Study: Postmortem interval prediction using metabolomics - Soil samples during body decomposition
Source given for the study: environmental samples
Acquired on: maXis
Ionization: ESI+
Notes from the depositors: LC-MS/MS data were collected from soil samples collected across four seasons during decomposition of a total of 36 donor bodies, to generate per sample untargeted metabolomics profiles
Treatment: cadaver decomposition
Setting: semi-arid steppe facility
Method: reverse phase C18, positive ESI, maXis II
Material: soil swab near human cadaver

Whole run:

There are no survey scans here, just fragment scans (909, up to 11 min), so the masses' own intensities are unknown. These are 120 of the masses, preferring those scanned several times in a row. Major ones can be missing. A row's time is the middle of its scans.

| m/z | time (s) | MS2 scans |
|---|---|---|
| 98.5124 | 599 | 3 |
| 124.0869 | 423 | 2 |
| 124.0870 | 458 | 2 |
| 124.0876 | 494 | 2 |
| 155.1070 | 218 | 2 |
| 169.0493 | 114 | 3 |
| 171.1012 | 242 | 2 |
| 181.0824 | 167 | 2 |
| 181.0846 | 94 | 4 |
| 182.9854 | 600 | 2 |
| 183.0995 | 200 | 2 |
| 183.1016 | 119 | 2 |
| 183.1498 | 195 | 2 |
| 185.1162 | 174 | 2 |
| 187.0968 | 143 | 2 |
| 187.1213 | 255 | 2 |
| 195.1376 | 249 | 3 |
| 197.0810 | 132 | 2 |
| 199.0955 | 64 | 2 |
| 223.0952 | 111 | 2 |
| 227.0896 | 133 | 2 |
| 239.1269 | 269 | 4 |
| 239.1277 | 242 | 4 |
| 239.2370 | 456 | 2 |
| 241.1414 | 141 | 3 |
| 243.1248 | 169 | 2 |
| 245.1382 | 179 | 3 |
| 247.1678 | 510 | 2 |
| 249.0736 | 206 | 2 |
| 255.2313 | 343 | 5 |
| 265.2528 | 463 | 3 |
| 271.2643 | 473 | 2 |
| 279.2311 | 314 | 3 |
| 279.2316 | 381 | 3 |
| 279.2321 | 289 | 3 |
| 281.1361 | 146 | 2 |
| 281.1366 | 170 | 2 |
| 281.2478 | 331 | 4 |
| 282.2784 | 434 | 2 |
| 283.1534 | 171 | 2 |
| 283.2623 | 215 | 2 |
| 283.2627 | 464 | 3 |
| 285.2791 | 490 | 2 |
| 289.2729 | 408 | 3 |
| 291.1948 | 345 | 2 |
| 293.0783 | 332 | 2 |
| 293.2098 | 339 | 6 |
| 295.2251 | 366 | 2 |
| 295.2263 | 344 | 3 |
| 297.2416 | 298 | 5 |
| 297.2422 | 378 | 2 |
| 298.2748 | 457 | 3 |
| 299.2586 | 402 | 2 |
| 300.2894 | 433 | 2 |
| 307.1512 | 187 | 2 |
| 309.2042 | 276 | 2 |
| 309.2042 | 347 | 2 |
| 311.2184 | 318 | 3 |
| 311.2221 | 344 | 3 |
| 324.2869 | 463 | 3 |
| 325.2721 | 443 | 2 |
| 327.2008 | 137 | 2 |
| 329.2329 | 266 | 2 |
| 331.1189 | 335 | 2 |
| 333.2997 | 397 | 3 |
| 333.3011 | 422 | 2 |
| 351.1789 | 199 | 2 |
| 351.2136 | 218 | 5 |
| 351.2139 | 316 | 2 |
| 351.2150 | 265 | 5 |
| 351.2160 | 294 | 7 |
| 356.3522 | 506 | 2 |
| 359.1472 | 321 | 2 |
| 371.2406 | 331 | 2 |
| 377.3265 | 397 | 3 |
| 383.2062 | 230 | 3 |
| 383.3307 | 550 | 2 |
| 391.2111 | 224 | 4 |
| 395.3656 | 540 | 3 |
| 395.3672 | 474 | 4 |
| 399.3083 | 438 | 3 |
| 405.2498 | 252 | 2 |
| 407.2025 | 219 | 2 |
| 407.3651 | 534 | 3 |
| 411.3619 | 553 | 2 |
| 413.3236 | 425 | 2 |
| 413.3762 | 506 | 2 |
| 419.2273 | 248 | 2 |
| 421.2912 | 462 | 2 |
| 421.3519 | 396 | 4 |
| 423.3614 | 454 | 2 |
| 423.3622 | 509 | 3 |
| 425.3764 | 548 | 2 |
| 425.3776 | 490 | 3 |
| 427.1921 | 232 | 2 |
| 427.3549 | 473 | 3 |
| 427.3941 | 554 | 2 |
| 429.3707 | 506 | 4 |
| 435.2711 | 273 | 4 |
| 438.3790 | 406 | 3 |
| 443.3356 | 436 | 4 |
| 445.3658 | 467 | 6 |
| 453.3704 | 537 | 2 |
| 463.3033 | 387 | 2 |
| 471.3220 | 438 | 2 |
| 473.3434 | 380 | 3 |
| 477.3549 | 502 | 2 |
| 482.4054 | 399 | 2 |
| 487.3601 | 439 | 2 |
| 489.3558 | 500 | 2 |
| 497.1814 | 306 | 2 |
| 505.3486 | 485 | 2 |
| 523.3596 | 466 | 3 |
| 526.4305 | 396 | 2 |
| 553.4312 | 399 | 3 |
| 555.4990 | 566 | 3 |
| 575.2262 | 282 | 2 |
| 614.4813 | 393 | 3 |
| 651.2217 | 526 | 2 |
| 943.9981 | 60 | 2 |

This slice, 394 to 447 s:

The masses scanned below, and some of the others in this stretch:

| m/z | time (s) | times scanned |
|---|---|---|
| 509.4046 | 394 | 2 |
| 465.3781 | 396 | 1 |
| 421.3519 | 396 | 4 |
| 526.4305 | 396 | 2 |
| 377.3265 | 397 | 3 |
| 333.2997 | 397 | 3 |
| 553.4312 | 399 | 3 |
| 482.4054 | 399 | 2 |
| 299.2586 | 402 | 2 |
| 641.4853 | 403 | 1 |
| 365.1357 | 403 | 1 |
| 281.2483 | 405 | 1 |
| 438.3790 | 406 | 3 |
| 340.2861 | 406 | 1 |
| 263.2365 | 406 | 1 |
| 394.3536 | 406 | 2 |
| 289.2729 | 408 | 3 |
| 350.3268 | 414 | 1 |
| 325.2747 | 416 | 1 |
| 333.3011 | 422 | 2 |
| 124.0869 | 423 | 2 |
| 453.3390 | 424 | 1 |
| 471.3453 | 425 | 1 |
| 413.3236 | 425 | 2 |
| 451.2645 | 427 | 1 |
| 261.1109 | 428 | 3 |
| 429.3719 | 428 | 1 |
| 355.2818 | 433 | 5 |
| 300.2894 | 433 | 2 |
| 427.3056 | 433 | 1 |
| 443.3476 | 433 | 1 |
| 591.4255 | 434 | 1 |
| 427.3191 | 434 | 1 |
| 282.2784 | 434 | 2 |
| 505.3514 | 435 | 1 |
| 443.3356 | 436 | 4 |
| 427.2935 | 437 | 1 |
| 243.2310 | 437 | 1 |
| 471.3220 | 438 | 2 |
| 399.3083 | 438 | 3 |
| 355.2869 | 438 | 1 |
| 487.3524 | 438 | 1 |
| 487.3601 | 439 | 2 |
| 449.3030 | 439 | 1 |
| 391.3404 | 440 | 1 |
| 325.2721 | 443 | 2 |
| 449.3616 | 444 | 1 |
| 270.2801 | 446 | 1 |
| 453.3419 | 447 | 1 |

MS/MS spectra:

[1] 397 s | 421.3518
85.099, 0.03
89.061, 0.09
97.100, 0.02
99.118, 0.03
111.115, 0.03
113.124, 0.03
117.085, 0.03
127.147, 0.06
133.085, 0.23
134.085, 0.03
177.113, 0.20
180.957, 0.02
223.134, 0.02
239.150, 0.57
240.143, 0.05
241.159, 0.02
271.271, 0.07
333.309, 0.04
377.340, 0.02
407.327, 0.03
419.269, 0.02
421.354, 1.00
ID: The ion is C23H49O6+. May be an in-source fragment.
Assigned peaks: 421.354 = C23H49O6+ (precursor); 239.150 = C10H23O6+ loss of C13H26; 127.147 = C9H19+; 111.115 = C8H15+; 99.118 = C7H15+

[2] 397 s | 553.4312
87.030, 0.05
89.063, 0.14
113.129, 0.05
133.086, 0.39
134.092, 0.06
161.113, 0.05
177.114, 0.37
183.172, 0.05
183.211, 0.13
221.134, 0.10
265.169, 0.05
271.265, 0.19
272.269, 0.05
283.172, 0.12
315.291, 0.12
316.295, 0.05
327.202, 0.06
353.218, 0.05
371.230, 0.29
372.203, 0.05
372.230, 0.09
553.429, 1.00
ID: Likely formula C29H60O9 ([M+H]+, ion C29H61O9+). Likely class: Organooxygen compounds.
Candidates for C29H60O9 [M+H]+, with the chance of each: CCCCCCCCCCCCCOCCOCCOCCOCCOCCOCCOCCOCCO: 0.36; CC(C)CCCCCCCCCCOCCOCCOCCOCCOCCOCCOCCOCCO: 0.05; none of these: 0.59
Assigned peaks: 553.429 = C29H61O9+ (precursor); 371.230 = C16H35O9+ loss of C13H26; 353.218 = C16H33O8+; 327.202 = C14H31O8+; 315.291 = C19H39O3+; 271.265 = C17H35O2+; 221.134 = C17H17+; 183.211 = C13H27+; 183.172 = C12H23O+; 177.114 = C8H17O4+; 133.086 = C6H13O3+

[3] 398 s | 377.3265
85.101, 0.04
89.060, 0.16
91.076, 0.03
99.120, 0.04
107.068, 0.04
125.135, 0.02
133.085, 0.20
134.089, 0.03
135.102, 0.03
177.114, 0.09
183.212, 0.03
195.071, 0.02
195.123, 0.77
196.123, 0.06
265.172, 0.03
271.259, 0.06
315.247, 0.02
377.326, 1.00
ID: Likely formula C21H44O5 ([M+H]+, ion C21H45O5+). Likely class: Organooxygen compounds.
Candidates for C21H44O5 [M+H]+, with the chance of each: 2-[2-[2-(2-tridecoxyethoxy)ethoxy]ethoxy]ethanol, CCCCCCCCCCCCCOCCOCCOCCOCCO: 0.43; 2-[2-[2-[2-(11-methyldodecoxy)ethoxy]ethoxy]ethoxy]ethanol, CC(C)CCCCCCCCCCOCCOCCOCCOCCO: 0.05; none of these: 0.52
Assigned peaks: 377.326 = C21H45O5+ (precursor); 195.123 = C8H19O5+ loss of C13H26; 107.068 = C4H11O3+; 85.101 = C6H13+

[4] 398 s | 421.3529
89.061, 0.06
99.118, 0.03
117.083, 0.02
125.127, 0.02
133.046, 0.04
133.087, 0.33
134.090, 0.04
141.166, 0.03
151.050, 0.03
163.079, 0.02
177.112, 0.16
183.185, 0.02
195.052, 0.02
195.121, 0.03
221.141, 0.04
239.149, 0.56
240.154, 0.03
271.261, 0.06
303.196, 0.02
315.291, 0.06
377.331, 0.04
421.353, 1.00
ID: Likely formula C23H48O6 ([M+H]+, ion C23H49O6+). Likely class: Organooxygen compounds.
Candidates for C23H48O6 [M+H]+, with the chance of each: 2-[2-[2-[2-(2-tridecoxyethoxy)ethoxy]ethoxy]ethoxy]ethanol, CCCCCCCCCCCCCOCCOCCOCCOCCOCCO: 0.46; CC(C)CC(C)CC(C)CC(C)COCCOCCOCCOCCOCCO: 0.04; CC(C)CC(C)CCCC(C)CCOCCOCCOCCOCCOCCO: 0.03; none of these: 0.47
Assigned peaks: 421.353 = C23H49O6+ (precursor); 315.291 = C19H39O3+ loss of C4H10O3; 271.261 = C17H35O2+ loss of C6H14O4; 239.149 = C10H23O6+ loss of C13H26; 195.121 = C8H19O5+; 99.118 = C7H15+

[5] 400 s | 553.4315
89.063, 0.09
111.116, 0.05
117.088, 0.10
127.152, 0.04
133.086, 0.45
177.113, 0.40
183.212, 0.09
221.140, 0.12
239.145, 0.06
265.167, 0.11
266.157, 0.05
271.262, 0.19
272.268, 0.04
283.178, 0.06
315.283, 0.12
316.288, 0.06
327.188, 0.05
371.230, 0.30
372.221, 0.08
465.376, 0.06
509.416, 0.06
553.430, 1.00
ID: Ion formula probably C29H61O9+.
Candidates for C29H60O9 [M+H]+, with the chance of each: CCCCCCCCCCCCCOCCOCCOCCOCCOCCOCCOCCOCCO: 0.11; CC(C)CCCCCCCCCCOCCOCCOCCOCCOCCOCCOCCOCCO: 0.07; none of these: 0.82
Assigned peaks: 553.430 = C29H61O9+ (precursor); 465.376 = C25H53O7+ loss of C4H8O2; 371.230 = C16H35O9+ loss of C13H26; 283.178 = C12H27O7+; 271.262 = C17H35O2+; 265.167 = C12H25O6+; 239.145 = C17H19O+; 221.140 = C10H21O5+; 183.212 = C13H27+; 177.113 = C8H17O4+; 133.086 = C6H13O3+; 111.116 = C8H15+

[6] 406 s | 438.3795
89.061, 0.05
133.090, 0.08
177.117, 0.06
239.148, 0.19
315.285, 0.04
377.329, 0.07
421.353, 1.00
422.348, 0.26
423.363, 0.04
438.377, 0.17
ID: Ion formula probably C23H52NO6+.
Assigned peaks: 438.377 = C23H52NO6+ (precursor); 422.348 = C22H48NO6+ loss of CH4; 421.353 = C23H49O6+ loss of NH3; 377.329 = C21H45O5+ loss of C2H7NO; 239.148 = C10H23O6+ loss of C13H29N

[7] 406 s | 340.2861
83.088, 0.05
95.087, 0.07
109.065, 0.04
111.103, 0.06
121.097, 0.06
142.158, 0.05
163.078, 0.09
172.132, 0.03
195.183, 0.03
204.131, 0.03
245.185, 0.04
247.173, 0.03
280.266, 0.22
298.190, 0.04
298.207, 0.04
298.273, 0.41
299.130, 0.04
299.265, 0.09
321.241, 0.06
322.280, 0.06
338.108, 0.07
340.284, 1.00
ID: Ion formula probably C20H38NO3+.
Assigned peaks: 340.284 = C20H38NO3+ (precursor); 298.273 = C18H36NO2+ loss of C2H2O; 280.266 = C18H34NO+ loss of C2H4O2; 172.132 = C9H18NO2+ loss of C11H20O; 142.158 = C9H20N+ loss of C11H18O3; 109.065 = C7H9O+; 95.087 = C7H11+

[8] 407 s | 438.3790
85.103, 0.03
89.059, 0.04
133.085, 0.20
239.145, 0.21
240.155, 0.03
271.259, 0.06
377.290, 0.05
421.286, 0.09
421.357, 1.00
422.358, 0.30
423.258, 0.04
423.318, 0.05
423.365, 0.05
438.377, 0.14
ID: Likely formula C23H48O6 ([M+NH4]+, ion C23H52NO6+). Likely class: Organooxygen compounds.
Candidates for C23H48O6 [M+NH4]+, with the chance of each: 2-[2-[2-[2-(2-tridecoxyethoxy)ethoxy]ethoxy]ethoxy]ethanol, CCCCCCCCCCCCCOCCOCCOCCOCCOCCO: 0.37; CCCCCCCCCCC(C)COCCOCCOCCOCCOCCO (in silico): 0.03; none of these: 0.60
Assigned peaks: 421.357 = C23H49O6+ loss of NH3

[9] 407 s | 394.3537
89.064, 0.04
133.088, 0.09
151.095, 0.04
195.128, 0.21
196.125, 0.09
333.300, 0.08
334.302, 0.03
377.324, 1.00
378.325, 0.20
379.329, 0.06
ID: Likely formula C21H44O5 ([M+NH4]+, ion C21H48NO5+). Likely class: Organooxygen compounds.
Assigned peaks: 377.324 = C21H45O5+ loss of NH3; 333.300 = C19H41O4+ loss of C2H7NO

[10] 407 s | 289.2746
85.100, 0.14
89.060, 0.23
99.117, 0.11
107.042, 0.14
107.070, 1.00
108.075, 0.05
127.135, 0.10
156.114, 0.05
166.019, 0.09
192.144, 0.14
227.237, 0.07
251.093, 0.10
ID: Likely formula C17H36O3 ([M+H]+, ion C17H37O3+).
Candidates for C17H36O3 [M+H]+, with the chance of each: 2-(2-tridecoxyethoxy)ethanol, CCCCCCCCCCCCCOCCOCCO: 0.39; 2-[2-(11-methyldodecoxy)ethoxy]ethanol, CC(C)CCCCCCCCCCOCCOCCO: 0.04; none of these: 0.57
Assigned peaks: 227.237 = C15H31O+ loss of C2H6O2; 107.070 = C4H11O3+ loss of C13H26; 99.117 = C7H15+ loss of C10H22O3; 85.100 = C6H13+

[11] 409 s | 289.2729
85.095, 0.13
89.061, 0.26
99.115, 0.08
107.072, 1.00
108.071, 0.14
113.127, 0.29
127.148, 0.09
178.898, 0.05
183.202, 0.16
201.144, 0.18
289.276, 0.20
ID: Likely formula C17H36O3 ([M+H]+, ion C17H37O3+). A better scan would help confirm this.
Candidates for C17H36O3 [M+H]+, with the chance of each: 2-(2-tridecoxyethoxy)ethanol, CCCCCCCCCCCCCOCCOCCO: 0.10; none of these: 0.90
Assigned peaks: 289.276 = C17H37O3+ (precursor); 127.148 = C9H19+ loss of C8H18O3; 107.072 = C4H11O3+ loss of C13H26

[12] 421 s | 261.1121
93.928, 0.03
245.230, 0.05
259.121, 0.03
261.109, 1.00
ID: Ion formula probably C13H18NaO4+. This ion alone may not settle the call.

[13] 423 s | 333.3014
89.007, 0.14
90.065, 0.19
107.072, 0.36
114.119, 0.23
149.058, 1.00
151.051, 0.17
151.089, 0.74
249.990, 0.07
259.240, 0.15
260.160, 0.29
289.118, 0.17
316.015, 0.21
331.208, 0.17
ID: The ion is C19H41O4+. A better scan would help confirm this. Much of the strong signal is not assigned to this ion.

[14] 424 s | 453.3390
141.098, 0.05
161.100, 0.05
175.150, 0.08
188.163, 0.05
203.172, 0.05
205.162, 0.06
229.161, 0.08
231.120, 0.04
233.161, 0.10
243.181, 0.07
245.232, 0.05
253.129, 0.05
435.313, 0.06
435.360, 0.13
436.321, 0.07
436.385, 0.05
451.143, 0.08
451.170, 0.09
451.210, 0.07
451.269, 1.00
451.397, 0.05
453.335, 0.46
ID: Ion formula probably C30H45O3+. This ion alone may not settle the call. Much of the strong signal is not assigned to this ion.

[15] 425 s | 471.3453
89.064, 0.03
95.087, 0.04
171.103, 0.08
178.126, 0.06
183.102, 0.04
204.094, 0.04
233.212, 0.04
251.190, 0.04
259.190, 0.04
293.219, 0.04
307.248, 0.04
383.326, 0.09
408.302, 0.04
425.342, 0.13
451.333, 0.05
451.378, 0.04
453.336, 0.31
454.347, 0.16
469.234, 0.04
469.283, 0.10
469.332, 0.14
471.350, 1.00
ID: The ion is C30H47O4+.
Candidates for C30H46O4 [M+H]+, with the chance of each: enoxolone, CC1(C(=O)O)CCC2(C)CCC3(C)C(=CC(=O)C4C5(C)CCC(O)C(C)(C)C5CCC43C)C2C1: 0.32; Gypsogenin, CC1(C)CCC2(C(=O)O)CCC3(C)C(=CCC4C5(C)CCC(O)C(C)(C=O)C5CCC43C)C2C1: 0.06; Dillenic acid B, CC1(C(=O)O)CCC2(C)CCC3(C)C(=CCC4C5(C)CC(=O)C(O)C(C)(C)C5CCC43C)C2C1: 0.03; none of these: 0.59
Assigned peaks: 471.350 = C30H47O4+ (precursor); 453.336 = C30H45O3+ loss of H2O; 425.342 = C29H45O2+ loss of CH2O2; 259.190 = C14H27O4+; 233.212 = C13H29O3+; 183.102 = C10H15O3+; 171.103 = C9H15O3+; 95.087 = C7H11+

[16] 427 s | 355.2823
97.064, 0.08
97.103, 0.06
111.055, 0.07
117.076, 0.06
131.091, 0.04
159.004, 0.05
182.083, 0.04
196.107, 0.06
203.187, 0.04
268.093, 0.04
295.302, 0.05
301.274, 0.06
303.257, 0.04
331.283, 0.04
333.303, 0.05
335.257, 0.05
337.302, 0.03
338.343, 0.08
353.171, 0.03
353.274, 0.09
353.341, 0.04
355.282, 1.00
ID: Ion formula probably C19H40NaO4+. This ion alone may not settle the call.

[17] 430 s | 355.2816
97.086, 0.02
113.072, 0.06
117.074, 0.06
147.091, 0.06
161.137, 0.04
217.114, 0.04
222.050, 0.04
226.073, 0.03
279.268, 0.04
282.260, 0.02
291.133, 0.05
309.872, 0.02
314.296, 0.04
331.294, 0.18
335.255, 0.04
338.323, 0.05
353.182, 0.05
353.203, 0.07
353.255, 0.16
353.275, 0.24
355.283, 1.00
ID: Ion formula probably C19H40NaO4+. This ion alone may not settle the call.

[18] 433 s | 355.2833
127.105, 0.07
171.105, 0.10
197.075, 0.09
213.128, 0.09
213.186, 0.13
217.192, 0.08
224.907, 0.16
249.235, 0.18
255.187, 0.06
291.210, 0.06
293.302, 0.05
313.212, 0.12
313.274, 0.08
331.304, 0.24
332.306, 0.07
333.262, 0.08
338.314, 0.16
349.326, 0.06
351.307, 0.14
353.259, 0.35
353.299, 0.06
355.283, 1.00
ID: Ion formula probably C19H40NaO4+. This ion alone may not settle the call.

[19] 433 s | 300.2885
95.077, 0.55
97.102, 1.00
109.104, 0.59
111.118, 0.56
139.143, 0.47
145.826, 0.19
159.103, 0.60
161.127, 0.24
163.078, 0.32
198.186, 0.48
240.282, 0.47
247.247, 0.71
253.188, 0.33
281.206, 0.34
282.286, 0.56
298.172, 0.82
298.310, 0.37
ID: The ion is C18H38NO2+.

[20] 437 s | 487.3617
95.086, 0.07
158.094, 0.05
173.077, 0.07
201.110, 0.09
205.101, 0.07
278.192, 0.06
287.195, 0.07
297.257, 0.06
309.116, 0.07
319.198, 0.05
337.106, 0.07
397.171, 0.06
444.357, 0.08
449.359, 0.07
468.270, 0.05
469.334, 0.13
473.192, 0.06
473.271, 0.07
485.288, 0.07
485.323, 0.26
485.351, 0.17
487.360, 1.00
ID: Losses from the precursor: HNCO to 444.357. Low-mass fragments fit 95.086 C7H11+.

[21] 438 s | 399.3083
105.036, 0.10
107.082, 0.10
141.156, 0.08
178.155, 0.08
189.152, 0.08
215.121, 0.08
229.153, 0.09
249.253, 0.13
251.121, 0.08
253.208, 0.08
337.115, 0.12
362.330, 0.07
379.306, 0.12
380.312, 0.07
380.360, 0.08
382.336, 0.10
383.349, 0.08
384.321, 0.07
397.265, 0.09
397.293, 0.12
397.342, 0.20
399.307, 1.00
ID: Losses from the precursor: HF to 379.306.

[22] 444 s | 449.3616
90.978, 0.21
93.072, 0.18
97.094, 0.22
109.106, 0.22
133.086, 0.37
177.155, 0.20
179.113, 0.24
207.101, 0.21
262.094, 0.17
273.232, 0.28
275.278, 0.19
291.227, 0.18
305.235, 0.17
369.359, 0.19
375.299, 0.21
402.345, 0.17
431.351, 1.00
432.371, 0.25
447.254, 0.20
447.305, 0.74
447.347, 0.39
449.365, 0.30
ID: Ion formula probably C28H49O4+. Much of the strong signal is not assigned to this ion.

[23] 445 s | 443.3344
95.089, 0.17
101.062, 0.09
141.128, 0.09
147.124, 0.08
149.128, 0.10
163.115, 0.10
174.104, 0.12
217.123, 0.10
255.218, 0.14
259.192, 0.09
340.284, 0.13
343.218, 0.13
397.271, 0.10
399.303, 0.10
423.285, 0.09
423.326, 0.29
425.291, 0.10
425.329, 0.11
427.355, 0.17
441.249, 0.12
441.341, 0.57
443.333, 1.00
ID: Losses from the precursor: HF to 423.326. Low-mass fragments fit 147.124 C5H15N4O+.

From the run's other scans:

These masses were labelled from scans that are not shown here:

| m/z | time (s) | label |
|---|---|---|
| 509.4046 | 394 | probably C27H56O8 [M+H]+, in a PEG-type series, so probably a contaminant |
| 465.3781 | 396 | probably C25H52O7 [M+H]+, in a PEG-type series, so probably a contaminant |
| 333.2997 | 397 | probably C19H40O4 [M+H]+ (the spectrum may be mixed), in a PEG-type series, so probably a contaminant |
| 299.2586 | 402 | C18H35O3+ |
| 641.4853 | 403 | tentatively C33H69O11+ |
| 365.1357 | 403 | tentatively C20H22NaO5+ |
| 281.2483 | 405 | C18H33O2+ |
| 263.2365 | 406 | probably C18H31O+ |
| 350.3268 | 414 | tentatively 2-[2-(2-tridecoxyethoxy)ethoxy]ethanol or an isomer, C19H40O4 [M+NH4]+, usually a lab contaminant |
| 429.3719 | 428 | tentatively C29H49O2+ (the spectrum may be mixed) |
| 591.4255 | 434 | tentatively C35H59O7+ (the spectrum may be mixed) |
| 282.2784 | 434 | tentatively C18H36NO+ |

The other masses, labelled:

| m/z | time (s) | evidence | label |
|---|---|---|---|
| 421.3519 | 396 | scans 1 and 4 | probably C23H48O6 [M+H]+, in a PEG-type series, so probably a contaminant |
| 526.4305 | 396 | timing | probably [M+NH4]+ of the molecule that gives 509.4046 (C27H56O8), in a PEG-type series, so probably a contaminant |
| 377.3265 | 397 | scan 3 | probably C21H44O5 [M+H]+, in a PEG-type series, so probably a contaminant |
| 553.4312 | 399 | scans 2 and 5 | probably C29H60O9 [M+H]+, in a PEG-type series, so probably a contaminant |
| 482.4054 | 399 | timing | probably [M+NH4]+ of the molecule that gives 465.3781 (C25H52O7), in a PEG-type series, so probably a contaminant |
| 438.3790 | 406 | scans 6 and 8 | probably C23H48O6 [M+NH4]+, in a PEG-type series, so probably a contaminant |
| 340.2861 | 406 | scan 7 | tentatively C20H38NO3+ |
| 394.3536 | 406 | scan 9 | probably C21H44O5 [M+NH4]+, in a PEG-type series, so probably a contaminant |
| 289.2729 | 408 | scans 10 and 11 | probably C17H36O3 [M+H]+, in a PEG-type series, so probably a contaminant |
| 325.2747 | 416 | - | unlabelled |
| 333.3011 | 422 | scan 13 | probably C19H41O4+ (the spectrum may be mixed), in a PEG-type series, so probably a contaminant |
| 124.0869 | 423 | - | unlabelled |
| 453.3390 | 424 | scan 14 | tentatively C30H45O3+ (the spectrum may be mixed) |
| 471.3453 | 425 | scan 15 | C30H47O4+ |
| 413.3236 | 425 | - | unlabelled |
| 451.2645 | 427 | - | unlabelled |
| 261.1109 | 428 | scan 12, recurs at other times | tentatively C13H18NaO4+ (perhaps background, or a peak's tail) |
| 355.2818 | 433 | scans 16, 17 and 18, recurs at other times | tentatively C19H40NaO4+ (perhaps background, or a peak's tail) |
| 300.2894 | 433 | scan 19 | probably C18H38NO2+ |
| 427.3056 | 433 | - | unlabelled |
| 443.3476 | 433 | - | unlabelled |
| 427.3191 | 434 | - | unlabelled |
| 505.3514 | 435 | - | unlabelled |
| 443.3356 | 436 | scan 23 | unlabelled |
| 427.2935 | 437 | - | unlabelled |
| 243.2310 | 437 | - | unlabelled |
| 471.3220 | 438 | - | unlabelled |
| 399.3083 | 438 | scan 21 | unlabelled |
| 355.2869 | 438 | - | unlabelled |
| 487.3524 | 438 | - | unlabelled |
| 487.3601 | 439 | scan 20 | unlabelled |
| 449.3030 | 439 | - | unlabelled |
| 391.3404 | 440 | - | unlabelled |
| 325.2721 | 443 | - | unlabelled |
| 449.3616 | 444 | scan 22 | tentatively C28H49O4+ (the spectrum may be mixed) |
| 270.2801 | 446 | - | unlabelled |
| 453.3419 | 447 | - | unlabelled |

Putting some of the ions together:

- At 394 s, 2 masses probably come from one molecule, C27H56O8, in a PEG-type series, so probably a contaminant: 509.4046 [M+H]+ and 526.4305 [M+NH4]+.
- At 396 s, 2 masses probably come from one molecule, C25H52O7, in a PEG-type series, so probably a contaminant: 465.3781 [M+H]+ and 482.4054 [M+NH4]+.